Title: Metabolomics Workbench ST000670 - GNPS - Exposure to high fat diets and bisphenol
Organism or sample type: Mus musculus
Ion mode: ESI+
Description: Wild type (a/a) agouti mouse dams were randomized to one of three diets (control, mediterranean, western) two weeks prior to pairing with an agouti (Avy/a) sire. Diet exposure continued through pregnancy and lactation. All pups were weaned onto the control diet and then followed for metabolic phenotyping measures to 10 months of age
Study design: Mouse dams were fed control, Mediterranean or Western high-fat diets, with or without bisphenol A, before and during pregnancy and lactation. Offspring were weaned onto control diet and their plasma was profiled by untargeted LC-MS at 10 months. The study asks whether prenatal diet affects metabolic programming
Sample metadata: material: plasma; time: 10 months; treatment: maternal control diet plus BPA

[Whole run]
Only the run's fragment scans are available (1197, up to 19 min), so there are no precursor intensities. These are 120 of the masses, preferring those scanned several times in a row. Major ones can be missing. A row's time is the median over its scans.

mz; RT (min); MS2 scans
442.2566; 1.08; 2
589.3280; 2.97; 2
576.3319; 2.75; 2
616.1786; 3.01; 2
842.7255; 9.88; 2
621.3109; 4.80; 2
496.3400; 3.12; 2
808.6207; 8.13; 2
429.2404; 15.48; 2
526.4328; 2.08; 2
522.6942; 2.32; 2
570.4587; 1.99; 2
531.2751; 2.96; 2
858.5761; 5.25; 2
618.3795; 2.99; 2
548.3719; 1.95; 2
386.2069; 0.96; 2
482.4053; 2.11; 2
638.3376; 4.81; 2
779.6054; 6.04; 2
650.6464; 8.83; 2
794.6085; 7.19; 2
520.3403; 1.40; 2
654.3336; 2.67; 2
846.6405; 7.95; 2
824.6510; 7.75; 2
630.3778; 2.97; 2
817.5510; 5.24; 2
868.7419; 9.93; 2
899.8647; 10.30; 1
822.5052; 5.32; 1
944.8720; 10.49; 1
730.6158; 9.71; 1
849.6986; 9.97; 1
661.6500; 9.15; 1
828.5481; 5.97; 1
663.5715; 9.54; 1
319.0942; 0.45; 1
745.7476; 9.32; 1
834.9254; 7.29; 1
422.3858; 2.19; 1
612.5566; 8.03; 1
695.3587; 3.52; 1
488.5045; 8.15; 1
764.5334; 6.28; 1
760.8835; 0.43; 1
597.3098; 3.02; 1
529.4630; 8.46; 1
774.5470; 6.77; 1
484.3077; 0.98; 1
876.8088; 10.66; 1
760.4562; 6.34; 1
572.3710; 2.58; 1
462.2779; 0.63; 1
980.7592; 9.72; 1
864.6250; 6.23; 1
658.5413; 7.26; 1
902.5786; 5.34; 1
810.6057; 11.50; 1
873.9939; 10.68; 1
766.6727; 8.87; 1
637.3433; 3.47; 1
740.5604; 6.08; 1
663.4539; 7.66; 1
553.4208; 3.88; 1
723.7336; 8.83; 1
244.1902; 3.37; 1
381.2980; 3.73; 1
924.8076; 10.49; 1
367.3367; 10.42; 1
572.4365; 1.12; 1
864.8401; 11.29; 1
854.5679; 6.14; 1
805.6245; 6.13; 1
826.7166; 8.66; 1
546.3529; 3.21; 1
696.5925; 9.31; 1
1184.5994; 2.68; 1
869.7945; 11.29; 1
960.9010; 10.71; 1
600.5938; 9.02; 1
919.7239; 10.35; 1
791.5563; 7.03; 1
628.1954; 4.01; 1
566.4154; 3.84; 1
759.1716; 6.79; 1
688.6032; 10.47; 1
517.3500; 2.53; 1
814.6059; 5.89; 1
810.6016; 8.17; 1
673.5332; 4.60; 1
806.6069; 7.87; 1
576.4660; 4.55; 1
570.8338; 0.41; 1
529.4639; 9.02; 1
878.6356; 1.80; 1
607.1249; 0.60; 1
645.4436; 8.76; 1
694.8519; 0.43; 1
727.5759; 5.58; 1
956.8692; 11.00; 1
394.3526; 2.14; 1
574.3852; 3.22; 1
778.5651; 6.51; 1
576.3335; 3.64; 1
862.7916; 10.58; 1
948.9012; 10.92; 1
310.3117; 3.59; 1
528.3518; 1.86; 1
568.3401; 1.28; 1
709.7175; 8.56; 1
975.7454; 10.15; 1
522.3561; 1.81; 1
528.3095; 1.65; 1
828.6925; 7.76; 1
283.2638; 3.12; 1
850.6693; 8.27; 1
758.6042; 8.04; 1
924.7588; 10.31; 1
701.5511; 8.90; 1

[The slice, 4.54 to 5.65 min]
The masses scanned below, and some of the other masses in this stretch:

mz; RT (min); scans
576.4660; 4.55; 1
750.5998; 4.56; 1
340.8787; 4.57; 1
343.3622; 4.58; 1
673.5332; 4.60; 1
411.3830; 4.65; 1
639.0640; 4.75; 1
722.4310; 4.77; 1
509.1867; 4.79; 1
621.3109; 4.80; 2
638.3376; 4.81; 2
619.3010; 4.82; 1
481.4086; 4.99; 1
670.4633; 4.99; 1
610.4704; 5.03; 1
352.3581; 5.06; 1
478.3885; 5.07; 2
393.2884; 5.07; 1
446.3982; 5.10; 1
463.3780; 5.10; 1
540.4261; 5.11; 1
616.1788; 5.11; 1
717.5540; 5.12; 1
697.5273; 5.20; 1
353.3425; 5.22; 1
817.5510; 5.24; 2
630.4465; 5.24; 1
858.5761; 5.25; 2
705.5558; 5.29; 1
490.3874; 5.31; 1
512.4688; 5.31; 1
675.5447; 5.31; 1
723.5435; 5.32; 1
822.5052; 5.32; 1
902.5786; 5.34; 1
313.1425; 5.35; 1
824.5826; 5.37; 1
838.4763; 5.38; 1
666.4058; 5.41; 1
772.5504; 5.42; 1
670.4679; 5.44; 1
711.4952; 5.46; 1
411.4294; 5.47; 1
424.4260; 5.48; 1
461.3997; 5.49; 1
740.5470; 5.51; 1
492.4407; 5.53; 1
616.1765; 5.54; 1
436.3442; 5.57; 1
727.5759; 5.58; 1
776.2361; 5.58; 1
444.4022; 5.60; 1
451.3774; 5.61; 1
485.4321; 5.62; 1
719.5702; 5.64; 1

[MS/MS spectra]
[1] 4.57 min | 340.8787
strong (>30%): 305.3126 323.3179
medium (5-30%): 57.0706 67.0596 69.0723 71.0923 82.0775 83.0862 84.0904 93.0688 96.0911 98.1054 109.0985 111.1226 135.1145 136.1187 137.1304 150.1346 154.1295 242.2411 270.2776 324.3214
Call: Fragments with one fitting formula: 83.0862 C6H11+, 57.0706 C4H9+.

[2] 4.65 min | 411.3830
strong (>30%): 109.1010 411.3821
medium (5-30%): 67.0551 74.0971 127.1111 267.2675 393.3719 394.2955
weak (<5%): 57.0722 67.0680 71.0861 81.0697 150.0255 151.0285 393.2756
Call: Composition C26H51O3+; not identified further.
Assigned peaks:
- 67.0551 C5H7+
- 81.0697 C6H9+
- 109.1010 C8H13+
- 127.1111 C8H15O+
- 267.2675 C18H35O+
- 393.3719 C26H49O2+
- 411.3821 precursor

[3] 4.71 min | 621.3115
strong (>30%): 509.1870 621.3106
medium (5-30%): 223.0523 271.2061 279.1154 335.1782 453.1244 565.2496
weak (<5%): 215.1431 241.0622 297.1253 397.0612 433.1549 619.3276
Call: Ion C33H51O7P2+, likely [M+H]+ of C33H50O7P2; structure open.
Assigned peaks:
- 215.1431 C15H19O+
- 271.2061 C19H27O+
- 397.0612 C17H19O7P2+
- 433.1549 C19H31O7P2+
- 453.1244 C21H27O7P2+
- 509.1870 C25H35O7P2+
- 565.2496 C29H43O7P2+
- 621.3106 precursor

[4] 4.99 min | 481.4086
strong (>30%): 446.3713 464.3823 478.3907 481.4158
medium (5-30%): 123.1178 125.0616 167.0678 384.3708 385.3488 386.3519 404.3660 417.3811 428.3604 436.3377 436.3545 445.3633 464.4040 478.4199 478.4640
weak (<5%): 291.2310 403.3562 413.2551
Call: Mass differences fit NH3 to 464.3823, H2O + NH3 to 446.3713. Fragments with one fitting formula: 123.1178 C9H15+. Tentative formulas, best first: C27H53N4O3+, score 0.47.

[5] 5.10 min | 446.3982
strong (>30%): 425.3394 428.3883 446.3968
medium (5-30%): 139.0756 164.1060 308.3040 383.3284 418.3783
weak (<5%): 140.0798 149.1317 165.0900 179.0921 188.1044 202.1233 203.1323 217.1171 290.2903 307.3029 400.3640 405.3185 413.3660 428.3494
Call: Tentative composition C29H52NO2+. A better scan would help confirm this.
Assigned peaks:
- 139.0756 C8H11O2+
- 164.1060 C10H14NO+
- 202.1233 C13H16NO+
- 383.3284 C27H43O+
- 428.3883 C29H50NO+
- 446.3968 precursor

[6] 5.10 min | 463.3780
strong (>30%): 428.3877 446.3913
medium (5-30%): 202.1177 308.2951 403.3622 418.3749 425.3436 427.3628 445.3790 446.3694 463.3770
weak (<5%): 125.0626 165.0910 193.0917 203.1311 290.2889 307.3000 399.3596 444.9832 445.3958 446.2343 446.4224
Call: Tentative composition C29H51O4+. Another ion of the same compound would help confirm this. Some main peaks are unassigned, so the spectrum may be mixed.

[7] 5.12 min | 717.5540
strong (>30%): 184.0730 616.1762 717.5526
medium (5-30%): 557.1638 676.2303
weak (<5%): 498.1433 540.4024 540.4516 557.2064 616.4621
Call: Tentative composition C39H78N2O7P+. A better scan would help confirm this.

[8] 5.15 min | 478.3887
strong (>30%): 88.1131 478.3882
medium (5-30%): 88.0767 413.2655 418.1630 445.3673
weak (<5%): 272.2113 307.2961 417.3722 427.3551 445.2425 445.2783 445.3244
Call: Tentative composition C29H52NO4+.
Assigned peaks:
- 88.0767 C4H10NO+
- 88.1131 C5H14N+
- 478.3882 precursor

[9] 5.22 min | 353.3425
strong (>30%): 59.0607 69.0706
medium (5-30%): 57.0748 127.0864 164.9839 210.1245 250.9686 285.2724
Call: Tentative composition C23H45O2+. A better scan would help confirm this.
Assigned peaks:
- 69.0706 C5H9+

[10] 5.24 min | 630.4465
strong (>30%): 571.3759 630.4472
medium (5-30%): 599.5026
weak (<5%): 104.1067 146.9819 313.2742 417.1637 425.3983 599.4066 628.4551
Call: Ion C32H66NNaO7P+, likely [M+Na]+ of C32H66NO7P; structure open. Likely class: Glycerophospholipids.
Assigned peaks:
- 104.1067 C5H14NO+
- 313.2742 C19H37O3+
- 425.3983 C27H53O3+
- 571.3759 C29H57NaO7P+
- 630.4472 precursor

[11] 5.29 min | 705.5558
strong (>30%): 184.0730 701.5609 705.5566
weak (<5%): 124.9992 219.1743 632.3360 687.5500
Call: Ion C38H78N2O7P+, likely [M+H]+ of C38H77N2O7P; structure open.
Assigned peaks:
- 184.0730 C5H15NO4P+
- 705.5566 precursor

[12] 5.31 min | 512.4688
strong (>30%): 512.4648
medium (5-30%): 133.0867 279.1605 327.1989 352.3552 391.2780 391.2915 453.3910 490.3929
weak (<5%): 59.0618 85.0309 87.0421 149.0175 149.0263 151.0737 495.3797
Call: Tentative composition C31H62NO4+.

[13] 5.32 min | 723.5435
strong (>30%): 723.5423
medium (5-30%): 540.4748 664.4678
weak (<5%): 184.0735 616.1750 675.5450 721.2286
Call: Ion C39H77N2NaO6P+, likely [M+Na]+ of C39H77N2O6P; structure open.
Assigned peaks:
- 664.4678 C36H68NNaO6P+
- 723.5423 precursor

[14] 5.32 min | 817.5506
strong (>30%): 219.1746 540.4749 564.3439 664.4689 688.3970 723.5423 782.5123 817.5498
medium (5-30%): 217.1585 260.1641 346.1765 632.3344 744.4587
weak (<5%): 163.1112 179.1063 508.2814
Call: Tentative composition C48H73N4O7+. Likely class: Benzene and substituted derivatives. A better scan would help confirm this.
Assigned peaks:
- 217.1585 C15H21O+
- 219.1746 C15H23O+
- 260.1641 C16H22NO2+
- 346.1765 C18H24N3O4+
- 564.3439 C33H46N3O5+
- 632.3344 C36H46N3O7+
- 688.3970 C40H54N3O7+
- 744.4587 C44H62N3O7+
- 782.5123 C48H68N3O6+
- 817.5498 precursor

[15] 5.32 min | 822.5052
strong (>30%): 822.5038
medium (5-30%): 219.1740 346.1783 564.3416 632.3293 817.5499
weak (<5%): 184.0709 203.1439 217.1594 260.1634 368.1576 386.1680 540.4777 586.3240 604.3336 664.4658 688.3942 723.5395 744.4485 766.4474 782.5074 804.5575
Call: Tentative composition C48H69N3NaO7+.
Assigned peaks:
- 217.1594 C15H21O+
- 766.4474 C44H61N3NaO7+
- 822.5038 precursor
Chance of each structure for C48H69N3O7 [M+Na]+:
- CC(C)(C)c1cc(Cn2c(=O)n(Cc3cc(C(C)(C)C)c(O)c(C(C)(C)C)c3)c(=O)n(C(O)c3cc(C(C)(C)C)c(O)c(C(C)(C)C)c3)c2=O)cc(C(C)(C)C)c1O (in silico): 5%
- CC(C)(C)c1cc(Cn2c(=O)n(Cc3cc(C(C)(C)C)c(O)c(C(C)(C)C)c3)c(=O)n(Cc3cc(C(C)(C)C)c(O)c(C(C)(C)CO)c3)c2=O)cc(C(C)(C)C)c1O (in silico): 5%
- CC(C)(C)c1cc(Cn2c(=O)n(Cc3cc(C(C)(C)C)c(O)c(C(C)(C)C)c3)c(=O)n(Cc3cc(C(C)(C)C)c(O)c(C(C)(C)C)c3O)c2=O)cc(C(C)(C)C)c1O (in silico): 3%
- not listed: 87%

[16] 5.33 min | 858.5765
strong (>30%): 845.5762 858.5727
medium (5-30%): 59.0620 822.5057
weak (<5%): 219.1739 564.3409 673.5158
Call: Tentative composition C50H76N5O7+. Another ion of the same compound would help confirm this.

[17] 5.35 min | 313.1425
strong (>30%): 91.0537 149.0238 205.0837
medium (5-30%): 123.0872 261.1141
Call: Likely Benzyl butyl phthalate, CCCCOC(=O)c1ccccc1C(=O)OCc1ccccc1 or a close isomer (C19H20O4, [M+H]+).
Assigned peaks:
- 91.0537 C7H7+
- 149.0238 C8H5O3+
- 261.1141 C15H17O4+
Chance of each structure for C19H20O4 [M+H]+:
- Benzyl butyl phthalate, CCCCOC(=O)c1ccccc1C(=O)OCc1ccccc1: 45%
- not listed: 55%

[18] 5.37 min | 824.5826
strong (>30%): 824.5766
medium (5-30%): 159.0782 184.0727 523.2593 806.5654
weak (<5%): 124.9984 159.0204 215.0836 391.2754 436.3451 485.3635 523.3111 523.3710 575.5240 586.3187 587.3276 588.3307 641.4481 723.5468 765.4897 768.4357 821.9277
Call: Tentative composition C46H83NO9P+. Likely class: Glycerophospholipids.
Assigned peaks:
- 159.0204 C6H8O3P+
- 184.0727 C5H15NO4P+
- 436.3451 C26H46NO4+
- 588.3307 C29H51NO9P+
- 806.5654 C46H81NO8P+
- 824.5766 precursor

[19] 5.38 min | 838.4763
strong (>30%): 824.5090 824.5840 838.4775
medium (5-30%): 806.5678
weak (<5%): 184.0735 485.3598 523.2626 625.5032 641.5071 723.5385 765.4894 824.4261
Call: Tentative composition C48H69KN3O7+. Another ion of the same compound would help confirm this.

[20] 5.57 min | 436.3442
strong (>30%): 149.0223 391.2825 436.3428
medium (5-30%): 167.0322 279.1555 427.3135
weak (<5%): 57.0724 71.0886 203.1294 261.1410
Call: Ion C26H46NO4+, likely [M+NH4]+ of C26H42O4; structure open. A better scan would help confirm this.
Assigned peaks:
- 149.0223 C8H5O3+
- 203.1294 C10H19O4+
- 391.2825 C24H39O4+
- 436.3428 precursor

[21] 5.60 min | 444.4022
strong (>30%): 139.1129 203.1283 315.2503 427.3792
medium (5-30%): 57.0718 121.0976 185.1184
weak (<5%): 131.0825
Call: Ion C26H54NO4+, likely [M+NH4]+ of C26H50O4; structure open.
Assigned peaks:
- 139.1129 C9H15O+
- 185.1184 C10H17O3+
- 203.1283 C10H19O4+
- 315.2503 C18H35O4+
- 427.3792 C26H51O4+

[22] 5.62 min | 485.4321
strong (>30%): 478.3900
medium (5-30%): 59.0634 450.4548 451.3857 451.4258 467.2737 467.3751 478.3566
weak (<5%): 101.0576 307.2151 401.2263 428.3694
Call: Composition C28H57N2O4+; not identified further. Another ion of the same compound would help confirm this. Some main peaks are unassigned, so the spectrum may be mixed.

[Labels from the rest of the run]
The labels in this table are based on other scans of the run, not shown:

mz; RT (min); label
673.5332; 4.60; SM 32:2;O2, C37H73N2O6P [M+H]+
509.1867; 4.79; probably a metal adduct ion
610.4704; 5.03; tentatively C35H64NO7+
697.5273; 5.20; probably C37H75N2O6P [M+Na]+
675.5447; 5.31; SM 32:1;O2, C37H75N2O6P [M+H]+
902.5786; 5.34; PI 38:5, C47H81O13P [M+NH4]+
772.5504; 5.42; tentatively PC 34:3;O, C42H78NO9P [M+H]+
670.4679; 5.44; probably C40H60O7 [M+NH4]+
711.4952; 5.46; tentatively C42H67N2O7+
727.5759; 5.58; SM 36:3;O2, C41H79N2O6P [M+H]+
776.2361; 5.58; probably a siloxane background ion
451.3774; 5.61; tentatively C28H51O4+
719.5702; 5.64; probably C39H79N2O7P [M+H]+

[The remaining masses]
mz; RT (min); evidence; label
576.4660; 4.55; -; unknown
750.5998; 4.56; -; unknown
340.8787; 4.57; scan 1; unknown
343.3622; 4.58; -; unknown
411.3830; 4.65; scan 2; C26H51O3+
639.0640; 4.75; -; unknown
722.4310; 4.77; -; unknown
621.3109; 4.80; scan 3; probably C33H50O7P2 [M+H]+
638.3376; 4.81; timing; probably [M+NH4]+ of the molecule that gives 621.3109 (C33H50O7P2)
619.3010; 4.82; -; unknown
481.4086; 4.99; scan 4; unknown
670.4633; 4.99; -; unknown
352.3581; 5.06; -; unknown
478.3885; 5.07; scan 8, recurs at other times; tentatively C29H52NO4+ (perhaps background, or a peak's tail)
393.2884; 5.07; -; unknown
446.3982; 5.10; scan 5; tentatively C29H52NO2+
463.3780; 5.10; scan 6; tentatively C29H51O4+ (the spectrum may be mixed)
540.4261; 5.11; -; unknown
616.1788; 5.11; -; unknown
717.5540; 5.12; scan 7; tentatively C39H78N2O7P+
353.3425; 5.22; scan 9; tentatively C23H45O2+
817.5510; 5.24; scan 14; tentatively C48H73N4O7+
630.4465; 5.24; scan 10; probably C32H66NO7P [M+Na]+
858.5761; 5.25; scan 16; tentatively C50H76N5O7+
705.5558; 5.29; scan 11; probably C38H77N2O7P [M+H]+
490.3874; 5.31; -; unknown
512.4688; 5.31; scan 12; tentatively C31H62NO4+
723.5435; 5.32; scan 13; probably C39H77N2O6P [M+Na]+
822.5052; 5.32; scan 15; tentatively C48H69N3NaO7+
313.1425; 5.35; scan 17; likely Benzyl butyl phthalate or an isomer, C19H20O4 [M+H]+, usually a lab contaminant
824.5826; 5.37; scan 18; tentatively C46H83NO9P+
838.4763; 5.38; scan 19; tentatively C48H69KN3O7+
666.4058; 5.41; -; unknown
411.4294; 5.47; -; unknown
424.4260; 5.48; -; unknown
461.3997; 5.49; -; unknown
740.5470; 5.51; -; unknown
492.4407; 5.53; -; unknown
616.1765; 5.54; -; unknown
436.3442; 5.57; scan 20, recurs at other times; probably C26H42O4 [M+NH4]+ (perhaps background, or a peak's tail)
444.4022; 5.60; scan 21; probably C26H50O4 [M+NH4]+
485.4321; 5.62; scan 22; probably C28H57N2O4+ (the spectrum may be mixed)

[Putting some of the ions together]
- At 4.80 min, 2 masses probably come from one molecule, C33H50O7P2: 621.3109 [M+H]+ and 638.3376 [M+NH4]+.